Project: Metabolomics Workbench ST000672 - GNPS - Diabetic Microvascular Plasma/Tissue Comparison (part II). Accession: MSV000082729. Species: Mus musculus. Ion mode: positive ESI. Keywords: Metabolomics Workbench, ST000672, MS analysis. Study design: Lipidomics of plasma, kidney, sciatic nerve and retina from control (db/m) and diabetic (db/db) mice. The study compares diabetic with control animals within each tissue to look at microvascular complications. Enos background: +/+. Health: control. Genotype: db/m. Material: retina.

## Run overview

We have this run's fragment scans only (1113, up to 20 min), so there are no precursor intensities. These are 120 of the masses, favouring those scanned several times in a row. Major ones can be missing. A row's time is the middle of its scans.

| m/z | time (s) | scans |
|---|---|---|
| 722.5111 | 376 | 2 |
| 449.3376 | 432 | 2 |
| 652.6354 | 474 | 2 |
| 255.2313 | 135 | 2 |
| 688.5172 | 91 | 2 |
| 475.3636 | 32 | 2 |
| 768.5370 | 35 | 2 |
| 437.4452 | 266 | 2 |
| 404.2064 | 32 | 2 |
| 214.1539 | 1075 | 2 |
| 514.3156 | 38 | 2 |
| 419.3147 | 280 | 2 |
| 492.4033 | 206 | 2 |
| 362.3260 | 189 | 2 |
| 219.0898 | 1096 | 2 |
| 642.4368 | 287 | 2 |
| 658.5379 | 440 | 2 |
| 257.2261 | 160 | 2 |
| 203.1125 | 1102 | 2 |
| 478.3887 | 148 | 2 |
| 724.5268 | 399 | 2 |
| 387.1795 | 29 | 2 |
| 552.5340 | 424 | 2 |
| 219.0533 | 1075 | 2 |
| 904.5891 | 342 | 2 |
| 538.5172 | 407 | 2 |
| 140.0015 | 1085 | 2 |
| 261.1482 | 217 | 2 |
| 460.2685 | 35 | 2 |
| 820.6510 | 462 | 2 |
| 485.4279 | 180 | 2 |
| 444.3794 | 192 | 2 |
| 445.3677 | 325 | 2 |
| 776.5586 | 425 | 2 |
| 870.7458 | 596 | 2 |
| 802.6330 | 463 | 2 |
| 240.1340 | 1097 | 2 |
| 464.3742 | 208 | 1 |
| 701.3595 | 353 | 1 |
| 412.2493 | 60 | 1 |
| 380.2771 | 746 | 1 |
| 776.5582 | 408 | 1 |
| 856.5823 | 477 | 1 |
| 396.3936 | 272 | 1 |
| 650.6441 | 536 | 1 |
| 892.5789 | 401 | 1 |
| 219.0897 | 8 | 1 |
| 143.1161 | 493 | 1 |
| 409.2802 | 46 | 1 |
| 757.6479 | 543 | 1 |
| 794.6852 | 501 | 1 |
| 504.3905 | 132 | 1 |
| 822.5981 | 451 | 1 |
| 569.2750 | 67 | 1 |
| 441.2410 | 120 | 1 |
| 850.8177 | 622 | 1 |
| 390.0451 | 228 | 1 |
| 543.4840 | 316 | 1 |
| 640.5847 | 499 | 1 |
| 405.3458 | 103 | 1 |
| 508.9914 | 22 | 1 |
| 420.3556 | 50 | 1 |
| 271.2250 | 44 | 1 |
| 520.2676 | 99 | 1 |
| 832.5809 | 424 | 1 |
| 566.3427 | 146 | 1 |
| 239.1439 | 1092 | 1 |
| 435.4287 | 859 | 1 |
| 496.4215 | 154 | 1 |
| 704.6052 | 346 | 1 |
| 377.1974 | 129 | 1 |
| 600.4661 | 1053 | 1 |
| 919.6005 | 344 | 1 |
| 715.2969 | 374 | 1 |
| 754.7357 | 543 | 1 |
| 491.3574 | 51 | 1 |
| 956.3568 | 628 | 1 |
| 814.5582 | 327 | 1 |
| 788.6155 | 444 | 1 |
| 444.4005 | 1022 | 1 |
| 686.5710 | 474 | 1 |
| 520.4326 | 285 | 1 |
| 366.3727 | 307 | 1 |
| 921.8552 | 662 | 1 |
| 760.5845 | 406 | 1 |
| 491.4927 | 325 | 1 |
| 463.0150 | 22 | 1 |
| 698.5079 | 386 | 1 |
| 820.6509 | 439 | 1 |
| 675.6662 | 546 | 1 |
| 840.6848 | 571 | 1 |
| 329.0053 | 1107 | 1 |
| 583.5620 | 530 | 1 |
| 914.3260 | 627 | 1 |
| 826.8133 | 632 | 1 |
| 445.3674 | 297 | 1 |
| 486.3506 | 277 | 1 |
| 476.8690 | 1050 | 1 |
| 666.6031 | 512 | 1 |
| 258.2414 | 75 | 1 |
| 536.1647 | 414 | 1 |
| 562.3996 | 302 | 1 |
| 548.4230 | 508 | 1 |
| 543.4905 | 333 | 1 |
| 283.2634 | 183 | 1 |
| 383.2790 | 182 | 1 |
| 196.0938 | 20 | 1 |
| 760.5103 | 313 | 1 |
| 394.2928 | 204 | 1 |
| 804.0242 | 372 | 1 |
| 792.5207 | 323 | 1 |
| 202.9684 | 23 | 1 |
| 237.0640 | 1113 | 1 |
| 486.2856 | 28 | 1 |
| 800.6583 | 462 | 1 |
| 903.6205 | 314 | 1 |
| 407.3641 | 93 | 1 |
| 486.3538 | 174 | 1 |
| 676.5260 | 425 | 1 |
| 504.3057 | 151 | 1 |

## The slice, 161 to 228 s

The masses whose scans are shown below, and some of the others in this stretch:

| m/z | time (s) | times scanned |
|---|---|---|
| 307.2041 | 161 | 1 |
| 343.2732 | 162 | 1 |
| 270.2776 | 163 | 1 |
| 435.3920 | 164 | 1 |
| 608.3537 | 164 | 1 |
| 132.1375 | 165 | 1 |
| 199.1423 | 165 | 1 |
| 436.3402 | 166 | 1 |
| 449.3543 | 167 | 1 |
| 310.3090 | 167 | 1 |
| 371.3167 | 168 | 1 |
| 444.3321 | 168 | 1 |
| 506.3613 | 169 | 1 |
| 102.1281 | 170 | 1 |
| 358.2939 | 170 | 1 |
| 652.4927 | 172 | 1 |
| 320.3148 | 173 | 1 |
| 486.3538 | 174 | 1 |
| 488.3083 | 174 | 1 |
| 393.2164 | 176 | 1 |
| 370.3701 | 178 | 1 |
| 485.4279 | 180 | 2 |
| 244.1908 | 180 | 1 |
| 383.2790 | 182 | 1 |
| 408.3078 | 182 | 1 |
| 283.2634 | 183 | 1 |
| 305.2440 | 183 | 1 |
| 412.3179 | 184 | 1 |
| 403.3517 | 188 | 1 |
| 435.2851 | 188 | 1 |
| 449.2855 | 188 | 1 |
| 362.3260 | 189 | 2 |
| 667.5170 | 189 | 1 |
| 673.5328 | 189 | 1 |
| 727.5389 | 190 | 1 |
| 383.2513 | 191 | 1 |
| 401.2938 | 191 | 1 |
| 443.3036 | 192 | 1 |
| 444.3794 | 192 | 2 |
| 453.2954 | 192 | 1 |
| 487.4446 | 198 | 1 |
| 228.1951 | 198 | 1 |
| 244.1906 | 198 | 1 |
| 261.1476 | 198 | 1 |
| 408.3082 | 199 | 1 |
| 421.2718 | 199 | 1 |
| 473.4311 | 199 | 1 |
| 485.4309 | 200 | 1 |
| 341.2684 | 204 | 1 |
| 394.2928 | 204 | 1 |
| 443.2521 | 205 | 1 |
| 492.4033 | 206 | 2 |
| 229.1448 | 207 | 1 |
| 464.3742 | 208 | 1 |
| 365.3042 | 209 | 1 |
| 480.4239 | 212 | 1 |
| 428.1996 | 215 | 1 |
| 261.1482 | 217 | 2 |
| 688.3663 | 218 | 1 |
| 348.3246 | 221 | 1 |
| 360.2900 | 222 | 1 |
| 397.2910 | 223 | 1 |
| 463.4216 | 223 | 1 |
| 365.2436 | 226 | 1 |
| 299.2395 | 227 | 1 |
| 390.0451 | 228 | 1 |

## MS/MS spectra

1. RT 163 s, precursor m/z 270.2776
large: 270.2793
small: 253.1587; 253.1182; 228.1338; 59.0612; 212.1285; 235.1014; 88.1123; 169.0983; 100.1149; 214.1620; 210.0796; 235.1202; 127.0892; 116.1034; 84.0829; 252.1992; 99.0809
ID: Fragments with one fitting formula: 99.0809 C6H11O+, 88.1123 C5H14N+, 59.0612 C2H7N2+.

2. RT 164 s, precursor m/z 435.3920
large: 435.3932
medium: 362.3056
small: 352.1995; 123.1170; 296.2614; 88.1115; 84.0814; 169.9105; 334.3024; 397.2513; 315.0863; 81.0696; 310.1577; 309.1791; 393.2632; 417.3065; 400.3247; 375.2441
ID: Fragments with one fitting formula: 123.1170 C9H15+, 88.1115 C5H14N+, 84.0814 C5H10N+, 81.0696 C6H9+.

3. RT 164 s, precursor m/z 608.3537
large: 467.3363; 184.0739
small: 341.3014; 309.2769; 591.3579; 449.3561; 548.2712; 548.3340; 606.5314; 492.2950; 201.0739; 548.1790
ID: Ion formula probably C29H55NO10P+. (p = 0.53).
Peak formulas, by exact mass: 184.0739 = C5H15NO4P+; 467.3363 = C27H47O6+

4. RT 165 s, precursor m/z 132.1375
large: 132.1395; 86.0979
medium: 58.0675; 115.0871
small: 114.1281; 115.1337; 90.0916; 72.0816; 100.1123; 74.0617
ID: The ion is C7H18NO+. A better scan would help confirm this.

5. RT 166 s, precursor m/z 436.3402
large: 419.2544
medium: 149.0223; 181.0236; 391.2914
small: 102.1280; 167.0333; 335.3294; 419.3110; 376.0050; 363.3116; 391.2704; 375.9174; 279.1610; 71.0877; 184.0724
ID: Ion formula probably C26H46NO4+.

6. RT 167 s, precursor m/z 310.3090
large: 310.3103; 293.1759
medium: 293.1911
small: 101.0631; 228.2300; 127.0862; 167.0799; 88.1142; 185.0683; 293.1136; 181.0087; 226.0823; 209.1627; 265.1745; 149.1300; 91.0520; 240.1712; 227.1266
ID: Unassigned.

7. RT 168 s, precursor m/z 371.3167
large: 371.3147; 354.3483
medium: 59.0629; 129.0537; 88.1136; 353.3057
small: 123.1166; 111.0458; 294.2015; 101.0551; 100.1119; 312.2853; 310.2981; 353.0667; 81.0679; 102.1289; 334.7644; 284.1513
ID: Fragments with one fitting formula: 123.1166 C9H15+, 100.1119 C6H14N+.

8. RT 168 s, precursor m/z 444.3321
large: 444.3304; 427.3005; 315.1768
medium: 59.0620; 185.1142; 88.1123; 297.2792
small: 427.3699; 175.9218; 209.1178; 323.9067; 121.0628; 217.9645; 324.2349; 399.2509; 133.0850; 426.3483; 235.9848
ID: Fragments with one fitting formula: 88.1123 C5H14N+.

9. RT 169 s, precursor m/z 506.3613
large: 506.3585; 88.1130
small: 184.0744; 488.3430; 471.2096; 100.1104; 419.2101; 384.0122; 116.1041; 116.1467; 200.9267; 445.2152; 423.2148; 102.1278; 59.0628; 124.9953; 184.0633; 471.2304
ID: Ion formula probably C26H53NO6P+. A better scan would help confirm this. (p = 0.73).
Peak formulas, by exact mass: 88.1130 = C5H14N+; 102.1278 = C6H16N+; 184.0744 = C5H15NO4P+; 506.3585 = precursor

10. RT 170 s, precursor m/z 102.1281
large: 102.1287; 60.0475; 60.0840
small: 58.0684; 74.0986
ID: Ion formula probably C6H16N+.

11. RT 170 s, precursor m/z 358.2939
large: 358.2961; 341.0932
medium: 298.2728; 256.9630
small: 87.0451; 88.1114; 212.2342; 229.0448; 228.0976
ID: Losses from the precursor: C2H4O2 to 298.2728. Fragments with one fitting formula: 87.0451 C4H7O2+.

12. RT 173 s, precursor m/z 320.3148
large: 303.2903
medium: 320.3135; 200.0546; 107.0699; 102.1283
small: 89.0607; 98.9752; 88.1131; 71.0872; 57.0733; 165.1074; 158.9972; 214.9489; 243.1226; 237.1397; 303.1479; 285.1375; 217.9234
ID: Ion formula probably C18H42NO3+. (p = 0.61).
Peak formulas, by exact mass: 107.0699 = C4H11O3+; 303.2903 = C18H39O3+ (loss of NH3); 320.3135 = precursor
Possible structures for C18H38O3 [M+NH4]+ (probability): 2-(2-tetradecoxyethoxy)ethanol, CCCCCCCCCCCCCCOCCOCCO, p=19%; not listed, p=81%

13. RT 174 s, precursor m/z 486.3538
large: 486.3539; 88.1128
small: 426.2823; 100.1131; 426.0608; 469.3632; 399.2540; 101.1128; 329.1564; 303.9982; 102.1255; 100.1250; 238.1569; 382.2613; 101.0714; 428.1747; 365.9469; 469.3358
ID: Ion formula probably C28H49NNaO4+. Another ion of the same compound would help confirm this. (p = 0.66).
Peak formulas, by exact mass: 88.1128 = C5H14N+; 100.1131 = C6H14N+; 238.1569 = C15H21NNa+; 486.3539 = precursor

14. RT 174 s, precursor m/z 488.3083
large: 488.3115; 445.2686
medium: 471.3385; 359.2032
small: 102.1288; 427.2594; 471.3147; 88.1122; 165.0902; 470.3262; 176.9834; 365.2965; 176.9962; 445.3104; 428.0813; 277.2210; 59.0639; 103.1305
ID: Ion formula probably C23H48NNaO6P+. A better scan would help confirm this. (p = 0.64).
Peak formulas, by exact mass: 88.1122 = C5H14N+; 102.1288 = C6H16N+; 427.2594 = C21H41NaO5P+ (loss of C2H7NO); 445.2686 = C21H43NaO6P+ (loss of C2H5N); 488.3115 = precursor

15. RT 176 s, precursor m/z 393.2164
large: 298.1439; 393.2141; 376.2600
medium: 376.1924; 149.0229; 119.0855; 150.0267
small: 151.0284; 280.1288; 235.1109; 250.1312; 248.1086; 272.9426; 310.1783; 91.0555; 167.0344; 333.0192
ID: Losses from the precursor: NH3 to 376.1924. Fragments with one fitting formula: 119.0855 C9H11+.

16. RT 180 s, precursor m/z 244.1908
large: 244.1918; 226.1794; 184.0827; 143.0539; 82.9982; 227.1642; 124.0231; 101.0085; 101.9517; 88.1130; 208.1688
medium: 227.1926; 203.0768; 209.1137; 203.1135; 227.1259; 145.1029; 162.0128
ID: The ion is C13H26NO3+. A better scan would help confirm this. Much of the strong signal is not assigned to this ion.

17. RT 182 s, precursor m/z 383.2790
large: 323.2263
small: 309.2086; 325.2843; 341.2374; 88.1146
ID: Formula candidates: C23H35N4O+, score 0.31.

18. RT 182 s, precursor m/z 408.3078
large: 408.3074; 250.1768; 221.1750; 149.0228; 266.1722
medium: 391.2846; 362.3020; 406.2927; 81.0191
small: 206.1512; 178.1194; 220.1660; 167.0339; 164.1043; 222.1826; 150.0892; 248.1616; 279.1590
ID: Losses from the precursor: CH2O2 to 362.3020. Formula candidates: C22H43NNaO4+, score 0.14.

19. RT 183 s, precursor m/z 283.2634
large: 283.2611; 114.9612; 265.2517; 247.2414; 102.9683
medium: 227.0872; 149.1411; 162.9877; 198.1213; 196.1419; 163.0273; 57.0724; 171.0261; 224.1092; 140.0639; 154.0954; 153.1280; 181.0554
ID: Fragments with one fitting formula: 153.1280 C10H17O+.

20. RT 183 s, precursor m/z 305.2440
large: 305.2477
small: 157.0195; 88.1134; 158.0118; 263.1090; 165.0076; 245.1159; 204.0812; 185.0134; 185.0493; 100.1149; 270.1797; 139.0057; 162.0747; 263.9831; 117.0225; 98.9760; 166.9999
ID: The ion is C18H34NaO2+. Another ion of the same compound would help confirm this.

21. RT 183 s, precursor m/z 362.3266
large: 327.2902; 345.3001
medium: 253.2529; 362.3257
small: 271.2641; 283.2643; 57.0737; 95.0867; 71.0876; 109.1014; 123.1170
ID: Likely the lipid MG 17:0 (C20H40O4, [M+NH4]+). (p = 0.83).
Peak formulas, by exact mass: 253.2529 = C17H33O+; 271.2641 = C17H35O2+ (loss of C3H9NO2); 327.2902 = C20H39O3+ (loss of H2O + NH3); 345.3001 = C20H41O4+ (loss of NH3); 362.3257 = precursor

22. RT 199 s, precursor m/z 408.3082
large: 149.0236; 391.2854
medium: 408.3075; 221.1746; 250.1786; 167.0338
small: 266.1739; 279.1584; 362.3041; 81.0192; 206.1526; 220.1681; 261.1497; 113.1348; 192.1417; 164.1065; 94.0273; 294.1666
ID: Ion C24H42NO4+, likely [M+NH4]+ of C24H38O4; structure open. (p = 0.87).
Peak formulas, by exact mass: 149.0236 = C8H5O3+; 167.0338 = C8H7O4+; 221.1746 = C11H25O4+; 279.1584 = C16H23O4+; 362.3041 = C23H40NO2+ (loss of CH2O2); 391.2854 = C24H39O4+ (loss of NH3); 408.3075 = precursor

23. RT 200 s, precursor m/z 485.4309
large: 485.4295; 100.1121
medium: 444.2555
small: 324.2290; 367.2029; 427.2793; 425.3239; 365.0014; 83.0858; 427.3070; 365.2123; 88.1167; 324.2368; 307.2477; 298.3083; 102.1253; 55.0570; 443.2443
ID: Fragments with one fitting formula: 100.1121 C6H14N+, 83.0858 C6H11+.

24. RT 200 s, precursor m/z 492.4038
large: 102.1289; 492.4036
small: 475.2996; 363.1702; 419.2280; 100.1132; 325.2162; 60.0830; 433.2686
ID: Ion formula probably C30H54NO4+. A better scan would help confirm this.

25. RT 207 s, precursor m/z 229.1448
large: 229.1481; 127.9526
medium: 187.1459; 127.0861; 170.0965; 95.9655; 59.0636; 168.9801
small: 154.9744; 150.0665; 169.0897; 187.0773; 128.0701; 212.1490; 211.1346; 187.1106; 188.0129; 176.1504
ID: Losses from the precursor: H2O to 211.1346. Fragments with one fitting formula: 170.0965 C12H12N+.

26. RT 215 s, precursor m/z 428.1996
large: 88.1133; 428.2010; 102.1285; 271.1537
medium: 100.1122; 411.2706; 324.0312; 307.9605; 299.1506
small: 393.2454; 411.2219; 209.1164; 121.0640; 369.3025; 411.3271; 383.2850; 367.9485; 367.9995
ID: Fragments with one fitting formula: 102.1285 C6H16N+, 100.1122 C6H14N+.

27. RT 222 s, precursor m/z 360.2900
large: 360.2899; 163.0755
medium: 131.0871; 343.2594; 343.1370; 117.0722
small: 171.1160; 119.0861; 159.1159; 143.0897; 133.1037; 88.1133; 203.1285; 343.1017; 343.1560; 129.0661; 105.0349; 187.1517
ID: Ion formula probably C23H38NO2+. A better scan would help confirm this.

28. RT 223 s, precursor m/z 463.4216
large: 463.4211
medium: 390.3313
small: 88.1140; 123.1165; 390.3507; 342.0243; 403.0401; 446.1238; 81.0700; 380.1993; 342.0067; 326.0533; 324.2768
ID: Fragments with one fitting formula: 123.1165 C9H15+, 81.0700 C6H9+.

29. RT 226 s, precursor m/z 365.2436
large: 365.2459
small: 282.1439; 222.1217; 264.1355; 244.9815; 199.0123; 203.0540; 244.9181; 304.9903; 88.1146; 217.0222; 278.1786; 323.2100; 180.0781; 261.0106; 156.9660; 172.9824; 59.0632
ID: Ion formula probably C23H34NaO2+. Another ion of the same compound would help confirm this.

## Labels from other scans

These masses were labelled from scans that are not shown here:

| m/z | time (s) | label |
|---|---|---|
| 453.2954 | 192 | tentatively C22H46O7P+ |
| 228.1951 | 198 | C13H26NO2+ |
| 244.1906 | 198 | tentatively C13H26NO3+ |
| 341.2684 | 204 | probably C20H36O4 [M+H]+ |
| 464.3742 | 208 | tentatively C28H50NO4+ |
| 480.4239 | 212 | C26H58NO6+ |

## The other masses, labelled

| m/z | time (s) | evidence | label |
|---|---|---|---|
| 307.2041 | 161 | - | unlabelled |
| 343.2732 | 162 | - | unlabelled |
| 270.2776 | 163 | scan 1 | unlabelled |
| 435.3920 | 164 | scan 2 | unlabelled |
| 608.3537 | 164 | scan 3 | tentatively C29H55NO10P+ |
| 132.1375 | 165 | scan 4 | probably C7H18NO+ |
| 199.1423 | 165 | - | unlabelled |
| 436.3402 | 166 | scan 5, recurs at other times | tentatively C26H46NO4+ (perhaps background, or a peak's tail) |
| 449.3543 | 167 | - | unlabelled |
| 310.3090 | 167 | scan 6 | unlabelled |
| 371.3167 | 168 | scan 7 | unlabelled |
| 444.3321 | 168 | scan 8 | unlabelled |
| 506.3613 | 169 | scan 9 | tentatively C26H53NO6P+ |
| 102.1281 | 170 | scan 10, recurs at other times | tentatively C6H16N+ (perhaps background, or a peak's tail) |
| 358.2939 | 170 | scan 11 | unlabelled |
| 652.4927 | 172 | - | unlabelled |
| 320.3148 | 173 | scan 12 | tentatively C18H42NO3+ |
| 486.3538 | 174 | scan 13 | tentatively C28H49NNaO4+ |
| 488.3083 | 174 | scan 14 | tentatively C23H48NNaO6P+ |
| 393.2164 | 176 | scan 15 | unlabelled |
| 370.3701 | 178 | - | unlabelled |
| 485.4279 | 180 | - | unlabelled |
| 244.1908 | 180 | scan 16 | probably C13H26NO3+ (the spectrum may be mixed) |
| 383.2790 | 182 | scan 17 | unlabelled |
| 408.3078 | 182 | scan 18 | unlabelled |
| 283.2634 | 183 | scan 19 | unlabelled |
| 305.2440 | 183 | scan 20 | probably C18H34NaO2+ |
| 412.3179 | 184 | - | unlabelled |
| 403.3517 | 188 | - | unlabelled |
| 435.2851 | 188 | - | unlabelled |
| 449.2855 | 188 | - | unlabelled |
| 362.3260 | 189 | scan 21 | likely MG 17:0, C20H40O4 [M+NH4]+ |
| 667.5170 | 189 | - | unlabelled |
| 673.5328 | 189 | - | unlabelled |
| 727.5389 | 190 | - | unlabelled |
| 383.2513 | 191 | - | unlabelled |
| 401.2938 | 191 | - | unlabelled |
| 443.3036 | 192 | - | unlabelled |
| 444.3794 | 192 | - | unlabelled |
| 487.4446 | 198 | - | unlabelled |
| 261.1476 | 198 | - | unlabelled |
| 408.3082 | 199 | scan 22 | probably C24H38O4 [M+NH4]+ |
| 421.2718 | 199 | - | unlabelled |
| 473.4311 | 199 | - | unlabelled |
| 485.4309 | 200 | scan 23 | unlabelled |
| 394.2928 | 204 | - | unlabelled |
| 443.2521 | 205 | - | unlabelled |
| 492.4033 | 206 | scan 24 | tentatively C30H54NO4+ |
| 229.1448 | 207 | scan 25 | unlabelled |
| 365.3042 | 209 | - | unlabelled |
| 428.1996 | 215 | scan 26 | unlabelled |
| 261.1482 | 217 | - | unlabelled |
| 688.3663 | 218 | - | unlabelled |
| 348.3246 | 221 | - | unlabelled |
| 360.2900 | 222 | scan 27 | tentatively C23H38NO2+ |
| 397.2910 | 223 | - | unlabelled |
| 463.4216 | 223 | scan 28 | unlabelled |
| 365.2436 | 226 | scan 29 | tentatively C23H34NaO2+ |
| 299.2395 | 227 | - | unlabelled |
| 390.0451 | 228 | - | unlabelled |